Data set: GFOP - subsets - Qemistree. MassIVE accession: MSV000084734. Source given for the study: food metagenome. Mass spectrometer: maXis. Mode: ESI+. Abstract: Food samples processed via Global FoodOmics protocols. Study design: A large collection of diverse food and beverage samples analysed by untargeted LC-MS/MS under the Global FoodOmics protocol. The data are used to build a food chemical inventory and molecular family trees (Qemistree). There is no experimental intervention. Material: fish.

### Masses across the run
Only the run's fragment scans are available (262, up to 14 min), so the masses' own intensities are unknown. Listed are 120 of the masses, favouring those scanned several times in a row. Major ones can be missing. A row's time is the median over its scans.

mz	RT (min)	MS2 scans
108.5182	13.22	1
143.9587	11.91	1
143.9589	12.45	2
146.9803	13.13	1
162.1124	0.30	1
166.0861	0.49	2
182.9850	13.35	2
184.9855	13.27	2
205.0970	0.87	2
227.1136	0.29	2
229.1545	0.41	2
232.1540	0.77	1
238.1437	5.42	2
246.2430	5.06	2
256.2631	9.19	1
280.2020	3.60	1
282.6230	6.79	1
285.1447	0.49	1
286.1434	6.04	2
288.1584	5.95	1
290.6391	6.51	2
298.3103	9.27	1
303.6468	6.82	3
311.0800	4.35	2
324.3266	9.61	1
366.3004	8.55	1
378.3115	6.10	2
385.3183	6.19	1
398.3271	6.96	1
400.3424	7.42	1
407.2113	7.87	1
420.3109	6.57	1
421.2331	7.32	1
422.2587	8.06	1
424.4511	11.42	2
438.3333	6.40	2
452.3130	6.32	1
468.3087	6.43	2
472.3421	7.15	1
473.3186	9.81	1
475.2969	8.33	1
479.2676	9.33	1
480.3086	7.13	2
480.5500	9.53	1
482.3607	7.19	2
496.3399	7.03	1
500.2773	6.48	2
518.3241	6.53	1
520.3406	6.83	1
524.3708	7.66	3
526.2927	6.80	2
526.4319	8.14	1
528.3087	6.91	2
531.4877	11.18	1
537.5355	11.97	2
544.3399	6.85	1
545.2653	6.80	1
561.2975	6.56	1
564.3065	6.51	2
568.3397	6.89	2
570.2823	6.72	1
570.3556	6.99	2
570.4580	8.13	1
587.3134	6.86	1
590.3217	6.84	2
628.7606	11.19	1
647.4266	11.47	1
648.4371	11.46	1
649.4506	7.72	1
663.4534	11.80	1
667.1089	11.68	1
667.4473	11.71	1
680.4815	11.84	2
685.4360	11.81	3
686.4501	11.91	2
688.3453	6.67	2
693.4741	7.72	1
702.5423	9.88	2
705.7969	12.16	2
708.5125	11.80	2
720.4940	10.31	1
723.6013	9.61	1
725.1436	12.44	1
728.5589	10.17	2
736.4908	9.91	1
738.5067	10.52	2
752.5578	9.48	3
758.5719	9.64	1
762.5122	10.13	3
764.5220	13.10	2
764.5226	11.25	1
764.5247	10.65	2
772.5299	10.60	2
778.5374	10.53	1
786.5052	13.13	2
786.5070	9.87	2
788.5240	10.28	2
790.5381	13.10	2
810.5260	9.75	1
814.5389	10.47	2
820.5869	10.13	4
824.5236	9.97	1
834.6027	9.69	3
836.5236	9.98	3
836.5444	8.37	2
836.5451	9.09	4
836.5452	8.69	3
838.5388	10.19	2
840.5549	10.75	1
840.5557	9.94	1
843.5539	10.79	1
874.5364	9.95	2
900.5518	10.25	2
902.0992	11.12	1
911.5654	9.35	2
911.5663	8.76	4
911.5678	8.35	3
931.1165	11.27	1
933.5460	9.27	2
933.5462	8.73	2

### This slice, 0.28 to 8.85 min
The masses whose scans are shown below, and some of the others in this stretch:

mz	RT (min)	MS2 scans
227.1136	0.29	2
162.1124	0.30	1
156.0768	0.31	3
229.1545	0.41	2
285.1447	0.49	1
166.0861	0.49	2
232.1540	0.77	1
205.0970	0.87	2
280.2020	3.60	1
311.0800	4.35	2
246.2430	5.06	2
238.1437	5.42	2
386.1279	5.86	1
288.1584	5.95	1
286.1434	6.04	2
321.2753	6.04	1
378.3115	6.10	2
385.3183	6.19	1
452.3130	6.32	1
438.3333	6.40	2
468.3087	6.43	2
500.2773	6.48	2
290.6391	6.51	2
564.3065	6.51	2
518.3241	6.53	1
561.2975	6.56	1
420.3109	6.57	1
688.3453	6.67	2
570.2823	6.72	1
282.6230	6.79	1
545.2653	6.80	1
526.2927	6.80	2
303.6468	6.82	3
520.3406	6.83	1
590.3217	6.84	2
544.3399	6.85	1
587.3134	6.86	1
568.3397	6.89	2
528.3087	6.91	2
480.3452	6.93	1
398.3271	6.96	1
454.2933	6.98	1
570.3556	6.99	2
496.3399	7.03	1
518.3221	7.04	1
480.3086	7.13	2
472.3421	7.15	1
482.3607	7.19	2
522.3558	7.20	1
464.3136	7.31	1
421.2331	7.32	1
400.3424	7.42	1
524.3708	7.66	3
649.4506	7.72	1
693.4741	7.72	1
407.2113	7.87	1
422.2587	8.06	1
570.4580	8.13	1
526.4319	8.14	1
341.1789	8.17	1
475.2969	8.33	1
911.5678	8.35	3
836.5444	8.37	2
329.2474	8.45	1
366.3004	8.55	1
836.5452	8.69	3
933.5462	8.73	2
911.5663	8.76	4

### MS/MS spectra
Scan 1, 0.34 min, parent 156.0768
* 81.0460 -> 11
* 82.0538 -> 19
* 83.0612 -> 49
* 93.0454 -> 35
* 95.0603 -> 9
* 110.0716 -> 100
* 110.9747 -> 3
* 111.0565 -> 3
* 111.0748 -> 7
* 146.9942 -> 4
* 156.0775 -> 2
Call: Putatively histidine (C6H9N3O2, [M+H]+): NC(Cc1cnc[nH]1)C(=O)O. Class: Organic acids and derivatives / Carboxylic acids and derivatives.
Peaks: 156.0775 = C6H10N3O2+ precursor; 110.0716 = C5H8N3+ histidine immonium; 95.0603 = C5H7N2+ (CH3NO2 lost); 93.0454 = C5H5N2+ (CH5NO2 lost); 83.0612 = C4H7N2+ (*Cc1cnc[nH]1)

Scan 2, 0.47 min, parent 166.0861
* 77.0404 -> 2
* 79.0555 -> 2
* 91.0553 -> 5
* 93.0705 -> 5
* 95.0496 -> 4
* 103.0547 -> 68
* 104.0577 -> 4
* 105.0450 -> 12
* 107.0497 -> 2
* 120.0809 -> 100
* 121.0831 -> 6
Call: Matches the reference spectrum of Phenylalanine. Formula C9H11NO2, ion [M+H]+, structure NC(Cc1ccccc1)C(=O)O. No standard was run, so an isomer is possible. Compound class: Organic acids and derivatives > Carboxylic acids and derivatives.
Peaks: 120.0809 = C8H10N+ phenylalanine immonium; 103.0547 = C8H7+ (CH5NO2 lost); 95.0496 = C6H7O+ (C3H5NO lost); 93.0705 = C7H9+ (*Cc1ccccc1); 91.0553 = C7H7+ benzyl/tropylium

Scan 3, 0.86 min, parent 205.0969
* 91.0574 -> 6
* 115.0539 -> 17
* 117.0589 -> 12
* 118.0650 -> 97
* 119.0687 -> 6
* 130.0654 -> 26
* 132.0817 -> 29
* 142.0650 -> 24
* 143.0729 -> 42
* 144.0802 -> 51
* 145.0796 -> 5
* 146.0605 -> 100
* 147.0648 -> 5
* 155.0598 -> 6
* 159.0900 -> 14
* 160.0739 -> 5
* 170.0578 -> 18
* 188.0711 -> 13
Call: [M+H]+ of Tryptophan (C11H12N2O2); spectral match. NC(Cc1c[nH]c2ccccc12)C(=O)O. Belongs to Organoheterocyclic compounds / Indoles and derivatives.
Peaks: 188.0711 = C11H10NO2+ (NH3 lost); 146.0605 = C9H8NO+ (C2H5NO lost); 144.0802 = C10H10N+ (CH3NO2 lost); 143.0729 = C10H9N+•; 142.0650 = C10H8N+ (CH5NO2 lost); 132.0817 = C9H10N+ (*Cc1c[nH]c2ccccc12); 130.0654 = C9H8N+ indolylmethyl (quinolinium); 118.0650 = C8H8N+ (*c1c[nH]c2ccccc12); 115.0539 = C9H7+ (C2H6N2O2 lost)

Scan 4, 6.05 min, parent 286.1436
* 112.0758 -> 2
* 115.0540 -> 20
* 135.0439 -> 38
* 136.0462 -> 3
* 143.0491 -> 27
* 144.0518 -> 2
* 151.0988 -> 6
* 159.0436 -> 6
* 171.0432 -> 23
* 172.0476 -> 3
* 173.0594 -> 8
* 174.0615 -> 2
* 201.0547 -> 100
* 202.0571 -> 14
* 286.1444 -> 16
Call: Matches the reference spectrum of Piperine. Formula C17H19NO3, ion [M+H]+, structure O=C(C=CC=Cc1ccc2c(c1)OCO2)N1CCCCC1. Class: Alkaloids and derivatives.
Peaks: 286.1444 = C17H20NO3+ precursor; 201.0547 = C12H9O3+ (*C(=O)C=CC=Cc1ccc2c(c1)OCO2); 173.0594 = C11H9O2+ (*C=CC=Cc1ccc2c(c1)OCO2); 171.0432 = C11H7O2+; 159.0436 = C10H7O2+; 143.0491 = C10H7O+; 135.0439 = C8H7O2+; 115.0540 = C9H7+; 112.0758 = C6H10NO+ (*C(=O)N1CCCCC1)

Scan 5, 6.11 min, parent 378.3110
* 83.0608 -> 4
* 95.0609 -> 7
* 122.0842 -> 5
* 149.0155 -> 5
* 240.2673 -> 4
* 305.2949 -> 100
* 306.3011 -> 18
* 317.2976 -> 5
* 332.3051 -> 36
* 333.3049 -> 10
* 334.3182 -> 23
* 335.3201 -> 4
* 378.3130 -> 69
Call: Ion C22H40N3O2+, likely [M+H]+ of C22H39N3O2; structure open. (p = 0.97). Class: Carboxylic acids and derivatives.
Peaks: 378.3130 = C22H40N3O2+ precursor; 332.3051 = C21H38N3+ (CH2O2 lost); 305.2949 = C20H37N2+ (C2H3NO2 lost); 95.0609 = C5H7N2+
Ranked candidates for C22H39N3O2 [M+H]+: CCCCCCCCCCCCCCCC1NC(C(=O)O)Cc2[nH]cnc21 (in silico), p=19%; other, p=81%

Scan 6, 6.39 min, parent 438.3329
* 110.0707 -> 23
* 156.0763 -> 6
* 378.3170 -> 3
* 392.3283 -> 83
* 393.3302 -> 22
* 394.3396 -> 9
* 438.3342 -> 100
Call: Tentative composition C24H44N3O4+. (p = 0.65). Class: Carboxylic acids and derivatives.
Peaks: 438.3342 = C24H44N3O4+ precursor; 392.3283 = C23H42N3O2+ (CH2O2 lost); 156.0763 = C6H10N3O2+; 110.0707 = C5H8N3+
Ranked candidates for C24H43N3O4 [M+H]+: CCCCCCCCCCCCCCCCC(O)C(=O)NC(Cc1cnc[nH]1)C(=O)O (in silico), p=15%; other, p=85%

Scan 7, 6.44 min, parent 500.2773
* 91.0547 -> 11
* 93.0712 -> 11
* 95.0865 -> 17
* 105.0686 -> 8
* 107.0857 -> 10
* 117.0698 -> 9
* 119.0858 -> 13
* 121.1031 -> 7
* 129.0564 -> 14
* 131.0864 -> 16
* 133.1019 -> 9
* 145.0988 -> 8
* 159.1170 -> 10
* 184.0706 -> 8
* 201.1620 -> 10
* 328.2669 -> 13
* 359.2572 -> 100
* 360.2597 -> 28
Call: Ion formula C25H43NO7P+; adduct and structure open. (p = 0.99). Class: Glycerophospholipids.
Peaks: 359.2572 = C23H35O3+; 159.1170 = C12H15+; 133.1019 = C10H13+; 131.0864 = C10H11+; 129.0564 = C9H7N+•; 119.0858 = C9H11+; 117.0698 = C9H9+; 107.0857 = C8H11+; 95.0865 = C7H11+; 91.0547 = C7H7+

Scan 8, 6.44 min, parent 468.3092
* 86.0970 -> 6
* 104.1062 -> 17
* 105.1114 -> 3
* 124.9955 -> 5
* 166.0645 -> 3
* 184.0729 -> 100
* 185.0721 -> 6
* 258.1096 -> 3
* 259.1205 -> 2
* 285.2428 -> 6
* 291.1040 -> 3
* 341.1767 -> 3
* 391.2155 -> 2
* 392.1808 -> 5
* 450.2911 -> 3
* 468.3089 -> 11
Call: Lipid: LPC 14:0 (C22H46NO7P, [M+H]+).
Peaks: 468.3089 = C22H47NO7P+ precursor; 285.2428 = C17H33O3+; 104.1062 = C5H14NO+; 86.0970 = C5H12N+

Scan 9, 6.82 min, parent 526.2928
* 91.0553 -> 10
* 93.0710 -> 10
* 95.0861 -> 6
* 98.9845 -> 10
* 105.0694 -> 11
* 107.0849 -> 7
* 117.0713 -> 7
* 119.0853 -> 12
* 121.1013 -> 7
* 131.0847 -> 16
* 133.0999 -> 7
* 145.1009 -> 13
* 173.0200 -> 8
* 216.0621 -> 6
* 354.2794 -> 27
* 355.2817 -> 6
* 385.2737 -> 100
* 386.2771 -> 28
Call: Level 3: LPE 22:6 | C27H44NO7P | [M+H]+.
Peaks: 385.2737 = C25H37O3+; 354.2794 = C24H36NO+; 145.1009 = C11H13+; 131.0847 = C10H11+; 121.1013 = C9H13+; 119.0853 = C9H11+; 107.0849 = C8H11+; 105.0694 = C8H9+; 98.9845 = H4O4P+; 95.0861 = C7H11+

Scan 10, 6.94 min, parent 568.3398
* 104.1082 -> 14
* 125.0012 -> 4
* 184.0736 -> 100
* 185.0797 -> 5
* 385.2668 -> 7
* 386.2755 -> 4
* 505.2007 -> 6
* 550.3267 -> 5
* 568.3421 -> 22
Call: lysophosphatidylcholine; LPC 22:6; C30H50NO7P; [M+H]+.

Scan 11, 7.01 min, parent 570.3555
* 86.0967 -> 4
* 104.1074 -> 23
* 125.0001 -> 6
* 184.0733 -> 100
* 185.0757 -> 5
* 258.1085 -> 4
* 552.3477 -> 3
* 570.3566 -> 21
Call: Level 3: LPC 22:5 | C30H52NO7P | [M+H]+.
Peaks: 125.0001 = C2H6O4P+; 104.1074 = C5H14NO+

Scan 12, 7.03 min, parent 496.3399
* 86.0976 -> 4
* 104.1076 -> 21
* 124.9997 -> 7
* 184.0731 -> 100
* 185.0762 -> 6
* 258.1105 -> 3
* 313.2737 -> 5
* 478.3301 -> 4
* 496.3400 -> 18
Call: Lipid: LPC 16:0 (C24H50NO7P, [M+H]+).
Peaks: 496.3400 = C24H51NO7P+ precursor; 478.3301 = C24H49NO6P+ (H2O lost); 313.2737 = C19H37O3+; 124.9997 = C2H6O4P+; 104.1076 = C5H14NO+

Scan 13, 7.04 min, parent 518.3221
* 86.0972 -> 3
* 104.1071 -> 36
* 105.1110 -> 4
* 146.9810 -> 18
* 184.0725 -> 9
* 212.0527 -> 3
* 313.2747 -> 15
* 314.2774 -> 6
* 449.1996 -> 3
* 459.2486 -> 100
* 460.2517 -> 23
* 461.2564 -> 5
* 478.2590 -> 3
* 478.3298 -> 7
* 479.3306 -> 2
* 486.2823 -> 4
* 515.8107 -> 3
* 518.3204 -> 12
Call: Comes out with scan 12, and the two masses fit one molecule, C24H50NO7P, as [M+H]+ there and [M+Na]+ here. Lipid LPC 16:0 (C24H50NO7P, [M+Na]+); chains and positions are not fixed. (p = 0.96).
Peaks: 518.3204 = C24H50NNaO7P+ precursor; 478.3298 = C24H49NO6P+ (HNaO lost); 459.2486 = C21H41NaO7P+ (C3H9N lost); 313.2747 = C19H37O3+; 146.9810 = C2H5NaO4P+; 104.1071 = C5H14NO+

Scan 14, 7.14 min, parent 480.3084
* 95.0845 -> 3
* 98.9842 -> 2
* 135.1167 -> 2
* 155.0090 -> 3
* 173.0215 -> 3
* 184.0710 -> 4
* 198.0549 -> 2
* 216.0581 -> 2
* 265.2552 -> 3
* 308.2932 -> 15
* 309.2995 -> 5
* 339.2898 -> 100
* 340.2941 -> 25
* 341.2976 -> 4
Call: LPE 18:1, C23H46NO7P, [M+H]+; lysophosphatidylethanolamine by its class-specific fragments.
Peaks: 339.2898 = C21H39O3+

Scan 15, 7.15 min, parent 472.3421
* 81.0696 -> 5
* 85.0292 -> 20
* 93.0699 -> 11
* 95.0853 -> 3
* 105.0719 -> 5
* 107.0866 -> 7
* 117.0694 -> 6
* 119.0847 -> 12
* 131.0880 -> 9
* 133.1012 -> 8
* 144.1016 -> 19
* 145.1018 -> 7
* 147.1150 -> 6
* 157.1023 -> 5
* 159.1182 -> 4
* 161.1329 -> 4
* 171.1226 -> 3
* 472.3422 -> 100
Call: Ion formula C29H46NO4+; adduct and structure open. (p = 0.97).
Peaks: 472.3422 = C29H46NO4+ precursor; 161.1329 = C12H17+; 157.1023 = C12H13+; 145.1018 = C11H13+; 144.1016 = C7H14NO2+; 133.1012 = C10H13+; 119.0847 = C9H11+; 117.0694 = C9H9+; 107.0866 = C8H11+; 95.0853 = C7H11+; 93.0699 = C7H9+; 85.0292 = C4H5O2+; 81.0696 = C6H9+

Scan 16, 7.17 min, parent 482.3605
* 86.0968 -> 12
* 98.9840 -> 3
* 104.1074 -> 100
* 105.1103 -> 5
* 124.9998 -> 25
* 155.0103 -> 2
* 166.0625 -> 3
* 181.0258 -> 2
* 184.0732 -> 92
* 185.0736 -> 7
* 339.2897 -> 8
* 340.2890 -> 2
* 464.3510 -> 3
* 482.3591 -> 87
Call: [M+H]+ of LPC O-16:0, C24H52NO6P; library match, given at the level the spectrum supports. Class: ether lysophosphatidylcholine.
Peaks: 482.3591 = C24H53NO6P+ precursor; 166.0625 = C5H13NO3P+; 124.9998 = C2H6O4P+; 104.1074 = C5H14NO+; 98.9840 = H4O4P+; 86.0968 = C5H12N+

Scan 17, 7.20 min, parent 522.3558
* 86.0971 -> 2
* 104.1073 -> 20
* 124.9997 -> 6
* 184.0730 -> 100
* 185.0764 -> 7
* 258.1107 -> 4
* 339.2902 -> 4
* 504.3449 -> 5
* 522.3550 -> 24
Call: [M+H]+ of LPC 18:1, C26H52NO7P (rule-based lipid annotation). The chain is known only by its carbons and double bonds.
Peaks: 522.3550 = C26H53NO7P+ precursor; 504.3449 = C26H51NO6P+ (H2O lost); 124.9997 = C2H6O4P+; 104.1073 = C5H14NO+

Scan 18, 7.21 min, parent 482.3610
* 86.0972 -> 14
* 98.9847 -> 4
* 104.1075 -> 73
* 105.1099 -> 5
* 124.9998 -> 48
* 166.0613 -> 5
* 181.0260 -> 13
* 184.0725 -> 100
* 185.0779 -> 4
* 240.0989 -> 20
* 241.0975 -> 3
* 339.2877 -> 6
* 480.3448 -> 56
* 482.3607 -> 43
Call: C24H52NO6P, [M+H]+: LPC O-16:0 or an isomer (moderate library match). (ether lysophosphatidylcholine).
Peaks: 482.3607 = C24H53NO6P+ precursor; 124.9998 = C2H6O4P+; 104.1075 = C5H14NO+; 98.9847 = H4O4P+; 86.0972 = C5H12N+

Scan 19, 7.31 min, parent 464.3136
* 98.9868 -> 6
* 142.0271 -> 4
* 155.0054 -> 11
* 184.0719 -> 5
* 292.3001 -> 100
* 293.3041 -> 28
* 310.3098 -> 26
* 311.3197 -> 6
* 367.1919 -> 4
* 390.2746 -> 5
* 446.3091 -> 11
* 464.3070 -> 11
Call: Ion C23H47NO6P+, likely [M+H]+ of C23H46NO6P; structure open. (p = 0.99). Class: Glycerophospholipids.
Peaks: 310.3098 = C20H40NO+; 292.3001 = C20H38N+; 142.0271 = C2H9NO4P+
Ranked candidates for C23H46NO6P [M+H]+: CCCCCC=CCC=CCCCCCCCCNCCOP(=O)(O)OCC(O)CO (in silico), p=14%; other, p=86%

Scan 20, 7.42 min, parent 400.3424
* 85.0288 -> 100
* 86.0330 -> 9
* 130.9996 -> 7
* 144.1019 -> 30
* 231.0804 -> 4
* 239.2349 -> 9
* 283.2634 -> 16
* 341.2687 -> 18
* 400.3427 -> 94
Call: Fragments are those of a acylcarnitine. Mass fits CAR 16:0, C23H45NO4, as [M+H]+. Branching and the place of the chain on the backbone are not determined.
Peaks: 400.3427 = C23H46NO4+ precursor; 341.2687 = C20H37O4+ (C3H9N lost); 283.2634 = C18H35O2+; 144.1019 = C7H14NO2+; 85.0288 = C4H5O2+

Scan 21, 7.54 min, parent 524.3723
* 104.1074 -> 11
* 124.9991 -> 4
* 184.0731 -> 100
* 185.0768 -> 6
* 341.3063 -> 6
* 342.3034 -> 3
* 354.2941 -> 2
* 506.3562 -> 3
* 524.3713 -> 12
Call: [M+H]+ of LPC 18:0, C26H54NO7P (rule-based lipid annotation).
Peaks: 524.3713 = C26H55NO7P+ precursor; 341.3063 = C21H41O3+; 124.9991 = C2H6O4P+; 104.1074 = C5H14NO+

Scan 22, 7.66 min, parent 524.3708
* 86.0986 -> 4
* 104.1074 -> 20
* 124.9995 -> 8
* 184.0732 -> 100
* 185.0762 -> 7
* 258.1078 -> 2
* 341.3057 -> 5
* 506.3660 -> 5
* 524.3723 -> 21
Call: lysophosphatidylcholine; LPC 18:0; C26H54NO7P; [M+H]+.
Peaks: 524.3723 = C26H55NO7P+ precursor; 341.3057 = C21H41O3+; 124.9995 = C2H6O4P+; 104.1074 = C5H14NO+

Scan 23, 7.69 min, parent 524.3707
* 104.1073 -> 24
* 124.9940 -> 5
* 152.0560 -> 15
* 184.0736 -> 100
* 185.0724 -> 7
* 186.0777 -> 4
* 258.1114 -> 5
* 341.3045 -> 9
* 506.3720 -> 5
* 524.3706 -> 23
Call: Level 3: LPC 18:0 | C26H54NO7P | [M+H]+.
Peaks: 524.3706 = C26H55NO7P+ precursor; 341.3045 = C21H41O3+; 104.1073 = C5H14NO+

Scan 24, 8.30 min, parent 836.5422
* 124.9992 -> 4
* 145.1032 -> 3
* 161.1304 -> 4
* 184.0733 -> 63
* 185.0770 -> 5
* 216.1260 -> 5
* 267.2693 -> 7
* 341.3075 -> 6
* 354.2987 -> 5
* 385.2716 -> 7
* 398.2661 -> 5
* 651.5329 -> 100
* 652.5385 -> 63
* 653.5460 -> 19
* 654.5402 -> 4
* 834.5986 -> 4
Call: [M+H]+ of PS 40:6, C46H78NO10P (rule-based lipid annotation).
Peaks: 398.2661 = C18H41NO6P+; 385.2716 = C18H42O6P+; 267.2693 = C18H35O+

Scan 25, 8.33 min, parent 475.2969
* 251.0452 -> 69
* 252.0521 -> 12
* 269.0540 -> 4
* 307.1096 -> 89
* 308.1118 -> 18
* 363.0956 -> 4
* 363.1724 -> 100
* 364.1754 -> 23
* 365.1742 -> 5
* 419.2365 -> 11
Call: Ion C28H44O4P+, likely [M+H]+ of C28H43O4P; structure open. (p = 0.90). Class: Organic phosphoric acids and derivatives.
Peaks: 419.2365 = C24H36O4P+ (C4H8 lost); 363.1724 = C20H28O4P+; 307.1096 = C16H20O4P+

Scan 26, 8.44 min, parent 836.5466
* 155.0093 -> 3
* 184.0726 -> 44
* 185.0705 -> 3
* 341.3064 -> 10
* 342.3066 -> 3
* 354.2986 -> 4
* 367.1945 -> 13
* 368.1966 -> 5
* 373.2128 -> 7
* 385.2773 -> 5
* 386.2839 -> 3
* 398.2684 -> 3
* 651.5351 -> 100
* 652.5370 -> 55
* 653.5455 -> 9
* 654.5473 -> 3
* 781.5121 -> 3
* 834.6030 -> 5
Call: phosphatidylserine; PS 40:6; C46H78NO10P; [M+H]+. Sum composition; the individual chains are not resolved.
Peaks: 373.2128 = C19H34O5P+; 367.1945 = C26H25NO+•; 341.3064 = C21H41O3+

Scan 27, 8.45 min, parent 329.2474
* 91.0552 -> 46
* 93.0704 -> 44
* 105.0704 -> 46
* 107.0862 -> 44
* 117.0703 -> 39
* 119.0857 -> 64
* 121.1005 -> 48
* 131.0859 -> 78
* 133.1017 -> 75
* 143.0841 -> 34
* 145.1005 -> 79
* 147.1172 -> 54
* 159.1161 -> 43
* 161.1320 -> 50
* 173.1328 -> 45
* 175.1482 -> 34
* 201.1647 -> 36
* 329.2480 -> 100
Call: Ion formula C22H33O2+; adduct and structure open. (p = 1.00). Class: Fatty Acyls.
Peaks: 329.2480 = C22H33O2+ precursor; 201.1647 = C15H21+; 175.1482 = C13H19+; 173.1328 = C13H17+; 161.1320 = C12H17+; 159.1161 = C12H15+; 147.1172 = C11H15+; 145.1005 = C11H13+; 133.1017 = C10H13+; 131.0859 = C10H11+; 121.1005 = C9H13+; 119.0857 = C9H11+; 117.0703 = C9H9+; 107.0862 = C8H11+; 105.0704 = C8H9+; 93.0704 = C7H9+; 91.0552 = C7H7+

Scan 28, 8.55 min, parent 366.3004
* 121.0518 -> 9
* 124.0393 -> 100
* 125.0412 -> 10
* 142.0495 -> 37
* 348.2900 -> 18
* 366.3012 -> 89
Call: Ion C22H40NO3+, likely [M+H]+ of C22H39NO3; structure open. (p = 0.92).
Peaks: 366.3012 = C22H40NO3+ precursor; 348.2900 = C22H38NO2+ (H2O lost); 142.0495 = C6H8NO3+; 124.0393 = C6H6NO2+

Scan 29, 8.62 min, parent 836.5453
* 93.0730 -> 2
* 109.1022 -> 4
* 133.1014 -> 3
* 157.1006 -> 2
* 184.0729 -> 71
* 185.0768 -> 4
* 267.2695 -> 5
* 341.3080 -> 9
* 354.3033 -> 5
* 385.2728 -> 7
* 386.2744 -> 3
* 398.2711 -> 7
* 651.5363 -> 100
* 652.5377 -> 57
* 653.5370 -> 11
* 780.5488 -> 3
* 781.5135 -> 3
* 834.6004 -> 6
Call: Ion C46H79NO10P+, likely [M+H]+ of C46H78NO10P; structure open. (p = 0.97). Class: Glycerophospholipids.
Peaks: 653.5370 = C39H73O7+; 651.5363 = C43H71O4+; 267.2695 = C18H35O+

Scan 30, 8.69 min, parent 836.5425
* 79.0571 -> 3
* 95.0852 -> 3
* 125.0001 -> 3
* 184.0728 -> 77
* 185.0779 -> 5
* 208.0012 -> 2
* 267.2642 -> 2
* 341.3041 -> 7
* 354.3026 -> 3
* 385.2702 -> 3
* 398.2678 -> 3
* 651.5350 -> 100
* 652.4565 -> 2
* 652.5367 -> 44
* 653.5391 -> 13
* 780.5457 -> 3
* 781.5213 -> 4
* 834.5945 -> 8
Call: Lipid: PS 40:6 (C46H78NO10P, [M+H]+). Only the total of carbons and double bonds is known.
Peaks: 341.3041 = C21H41O3+

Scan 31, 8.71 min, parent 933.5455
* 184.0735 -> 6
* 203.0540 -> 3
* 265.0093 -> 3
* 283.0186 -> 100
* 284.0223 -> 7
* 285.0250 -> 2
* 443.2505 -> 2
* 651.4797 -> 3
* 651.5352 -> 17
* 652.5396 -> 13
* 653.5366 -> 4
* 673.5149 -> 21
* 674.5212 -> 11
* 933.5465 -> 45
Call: Lipid PI 40:6 (C49H83O13P, [M+Na]+); chains and positions are not fixed. (p = 0.95).
Peaks: 933.5465 = C49H83NaO13P+ precursor; 653.5366 = C39H73O7+; 283.0186 = C6H13NaO9P+

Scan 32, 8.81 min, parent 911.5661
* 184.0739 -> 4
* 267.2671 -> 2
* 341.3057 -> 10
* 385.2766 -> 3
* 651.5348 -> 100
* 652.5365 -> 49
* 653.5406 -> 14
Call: Comes out with scan 31, and together they fit one molecule, C49H83O13P, as [M+Na]+ there and [M+H]+ here. A weak lead: PI 40:6, C49H83O13P, [M+H]+. (p = 0.51).
Peaks: 341.3057 = C21H41O3+

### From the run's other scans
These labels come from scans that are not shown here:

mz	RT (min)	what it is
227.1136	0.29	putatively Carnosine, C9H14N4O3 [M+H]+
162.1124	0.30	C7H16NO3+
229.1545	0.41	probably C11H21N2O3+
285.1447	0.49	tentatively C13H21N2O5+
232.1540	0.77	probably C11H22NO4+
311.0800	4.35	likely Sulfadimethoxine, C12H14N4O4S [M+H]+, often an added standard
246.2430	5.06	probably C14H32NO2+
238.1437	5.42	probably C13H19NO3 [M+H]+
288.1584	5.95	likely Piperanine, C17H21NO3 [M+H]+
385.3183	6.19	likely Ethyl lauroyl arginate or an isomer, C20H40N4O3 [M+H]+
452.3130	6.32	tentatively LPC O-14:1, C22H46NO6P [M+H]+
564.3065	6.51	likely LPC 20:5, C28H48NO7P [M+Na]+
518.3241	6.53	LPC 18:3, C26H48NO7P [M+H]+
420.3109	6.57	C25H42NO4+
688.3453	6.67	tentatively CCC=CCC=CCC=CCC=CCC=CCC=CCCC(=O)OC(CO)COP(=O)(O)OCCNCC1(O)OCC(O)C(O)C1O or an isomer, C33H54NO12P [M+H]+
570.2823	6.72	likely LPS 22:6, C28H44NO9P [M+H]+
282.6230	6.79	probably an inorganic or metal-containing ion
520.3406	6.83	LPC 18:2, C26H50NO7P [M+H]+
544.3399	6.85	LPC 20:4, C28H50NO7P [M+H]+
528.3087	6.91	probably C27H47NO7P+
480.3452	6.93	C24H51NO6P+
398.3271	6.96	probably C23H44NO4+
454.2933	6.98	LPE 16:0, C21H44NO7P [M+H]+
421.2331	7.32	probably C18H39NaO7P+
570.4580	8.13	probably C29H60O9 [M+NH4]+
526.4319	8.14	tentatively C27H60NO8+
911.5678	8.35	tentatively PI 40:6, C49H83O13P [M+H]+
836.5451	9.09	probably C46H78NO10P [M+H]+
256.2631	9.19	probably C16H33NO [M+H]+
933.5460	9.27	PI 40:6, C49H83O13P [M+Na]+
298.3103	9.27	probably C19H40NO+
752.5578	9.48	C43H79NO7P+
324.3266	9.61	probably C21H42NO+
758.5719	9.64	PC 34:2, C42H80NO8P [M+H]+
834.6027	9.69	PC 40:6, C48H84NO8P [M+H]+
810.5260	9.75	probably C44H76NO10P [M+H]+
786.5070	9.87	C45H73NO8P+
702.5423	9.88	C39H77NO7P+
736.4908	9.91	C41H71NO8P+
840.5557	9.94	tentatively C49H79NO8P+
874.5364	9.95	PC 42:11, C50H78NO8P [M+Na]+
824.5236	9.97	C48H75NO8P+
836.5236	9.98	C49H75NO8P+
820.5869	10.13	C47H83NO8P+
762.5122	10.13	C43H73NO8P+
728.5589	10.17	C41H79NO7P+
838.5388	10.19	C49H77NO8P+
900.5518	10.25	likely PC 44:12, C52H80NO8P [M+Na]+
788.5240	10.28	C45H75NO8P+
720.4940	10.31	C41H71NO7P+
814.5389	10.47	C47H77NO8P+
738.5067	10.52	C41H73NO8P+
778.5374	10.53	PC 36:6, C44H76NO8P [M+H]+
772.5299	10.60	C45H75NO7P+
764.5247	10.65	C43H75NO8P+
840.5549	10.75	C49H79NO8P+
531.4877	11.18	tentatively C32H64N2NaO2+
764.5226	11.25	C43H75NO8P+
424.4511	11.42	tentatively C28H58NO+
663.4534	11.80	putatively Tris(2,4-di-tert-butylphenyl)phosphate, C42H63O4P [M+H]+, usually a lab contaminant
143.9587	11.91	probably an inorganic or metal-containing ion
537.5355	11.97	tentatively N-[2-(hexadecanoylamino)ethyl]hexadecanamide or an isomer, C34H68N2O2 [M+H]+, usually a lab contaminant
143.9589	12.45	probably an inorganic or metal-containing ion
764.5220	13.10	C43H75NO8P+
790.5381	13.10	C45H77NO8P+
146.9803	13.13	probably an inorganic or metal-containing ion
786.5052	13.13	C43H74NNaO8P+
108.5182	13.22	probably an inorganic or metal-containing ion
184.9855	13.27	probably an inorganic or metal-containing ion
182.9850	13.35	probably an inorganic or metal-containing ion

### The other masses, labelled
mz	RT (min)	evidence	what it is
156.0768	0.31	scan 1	putatively histidine, C6H9N3O2 [M+H]+
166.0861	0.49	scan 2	putatively Phenylalanine, C9H11NO2 [M+H]+
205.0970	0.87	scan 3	putatively Tryptophan, C11H12N2O2 [M+H]+
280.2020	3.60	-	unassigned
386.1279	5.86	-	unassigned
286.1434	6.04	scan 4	putatively Piperine, C17H19NO3 [M+H]+
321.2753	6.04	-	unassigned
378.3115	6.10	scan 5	probably C22H39N3O2 [M+H]+
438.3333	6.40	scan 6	tentatively C24H44N3O4+
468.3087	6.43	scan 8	LPC 14:0, C22H46NO7P [M+H]+
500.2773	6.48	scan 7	C25H43NO7P+
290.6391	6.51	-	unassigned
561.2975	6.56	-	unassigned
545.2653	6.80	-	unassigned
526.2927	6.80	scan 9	LPE 22:6, C27H44NO7P [M+H]+
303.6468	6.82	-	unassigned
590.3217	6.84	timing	probably [M+Na]+ of the molecule that gives 568.3397 (LPC 22:6)
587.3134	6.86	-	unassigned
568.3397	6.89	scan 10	LPC 22:6, C30H50NO7P [M+H]+
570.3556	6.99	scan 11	LPC 22:5, C30H52NO7P [M+H]+
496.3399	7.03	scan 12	LPC 16:0, C24H50NO7P [M+H]+
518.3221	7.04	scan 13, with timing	probably [M+Na]+ of the molecule that gives 496.3399 (LPC 16:0)
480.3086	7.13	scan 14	LPE 18:1, C23H46NO7P [M+H]+
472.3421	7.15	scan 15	C29H46NO4+
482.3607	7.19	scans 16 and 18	putatively LPC O-16:0, C24H52NO6P [M+H]+
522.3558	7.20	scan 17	LPC 18:1, C26H52NO7P [M+H]+
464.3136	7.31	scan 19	probably C23H46NO6P [M+H]+
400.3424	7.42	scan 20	CAR 16:0, C23H45NO4 [M+H]+
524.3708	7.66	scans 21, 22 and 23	LPC 18:0, C26H54NO7P [M+H]+
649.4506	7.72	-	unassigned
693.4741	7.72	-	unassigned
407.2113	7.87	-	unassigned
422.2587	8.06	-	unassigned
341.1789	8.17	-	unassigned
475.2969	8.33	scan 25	probably C28H43O4P [M+H]+
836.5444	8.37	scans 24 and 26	PS 40:6, C46H78NO10P [M+H]+
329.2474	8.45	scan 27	C22H33O2+
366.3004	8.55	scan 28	probably C22H39NO3 [M+H]+
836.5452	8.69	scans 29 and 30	PS 40:6, C46H78NO10P [M+H]+
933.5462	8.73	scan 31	PI 40:6, C49H83O13P [M+Na]+
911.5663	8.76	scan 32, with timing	probably [M+H]+ of the molecule that gives 933.5462 (PI 40:6)
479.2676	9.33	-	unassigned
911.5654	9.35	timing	probably [M+H]+ of the molecule that gives 933.5460 (PI 40:6)
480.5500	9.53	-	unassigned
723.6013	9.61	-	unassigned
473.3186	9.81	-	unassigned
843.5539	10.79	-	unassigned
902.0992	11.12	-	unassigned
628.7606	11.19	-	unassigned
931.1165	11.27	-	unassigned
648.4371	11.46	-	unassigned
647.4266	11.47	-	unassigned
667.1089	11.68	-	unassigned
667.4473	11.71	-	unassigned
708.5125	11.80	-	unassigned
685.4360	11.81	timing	probably [M+Na]+ of the molecule that gives 663.4534 (putatively Tris(2,4-di-tert-butylphenyl)phosphate), usually a lab contaminant
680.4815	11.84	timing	probably [M+NH4]+ of the molecule that gives 663.4534 (putatively Tris(2,4-di-tert-butylphenyl)phosphate), usually a lab contaminant
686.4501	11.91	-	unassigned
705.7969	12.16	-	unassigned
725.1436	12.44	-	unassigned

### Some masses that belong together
- At 6.89 min, 2 masses probably come from one molecule, LPC 22:6 (C30H50NO7P): 568.3397 [M+H]+ and 590.3217 [M+Na]+.
- At 7.03 min, 2 masses probably come from one molecule, LPC 16:0 (C24H50NO7P): 496.3399 [M+H]+ and 518.3221 [M+Na]+.
- At 8.73 min, 2 masses probably come from one molecule, PI 40:6 (C49H83O13P): 933.5462 [M+Na]+ and 911.5663 [M+H]+.
- At 9.27 min, 2 masses probably come from one molecule, PI 40:6 (C49H83O13P): 933.5460 [M+Na]+ and 911.5654 [M+H]+.
- At 11.80 min, 3 masses probably come from one molecule, putatively Tris(2,4-di-tert-butylphenyl)phosphate (C42H63O4P), usually a lab contaminant: 663.4534 [M+H]+, 685.4360 [M+Na]+ and 680.4815 [M+NH4]+.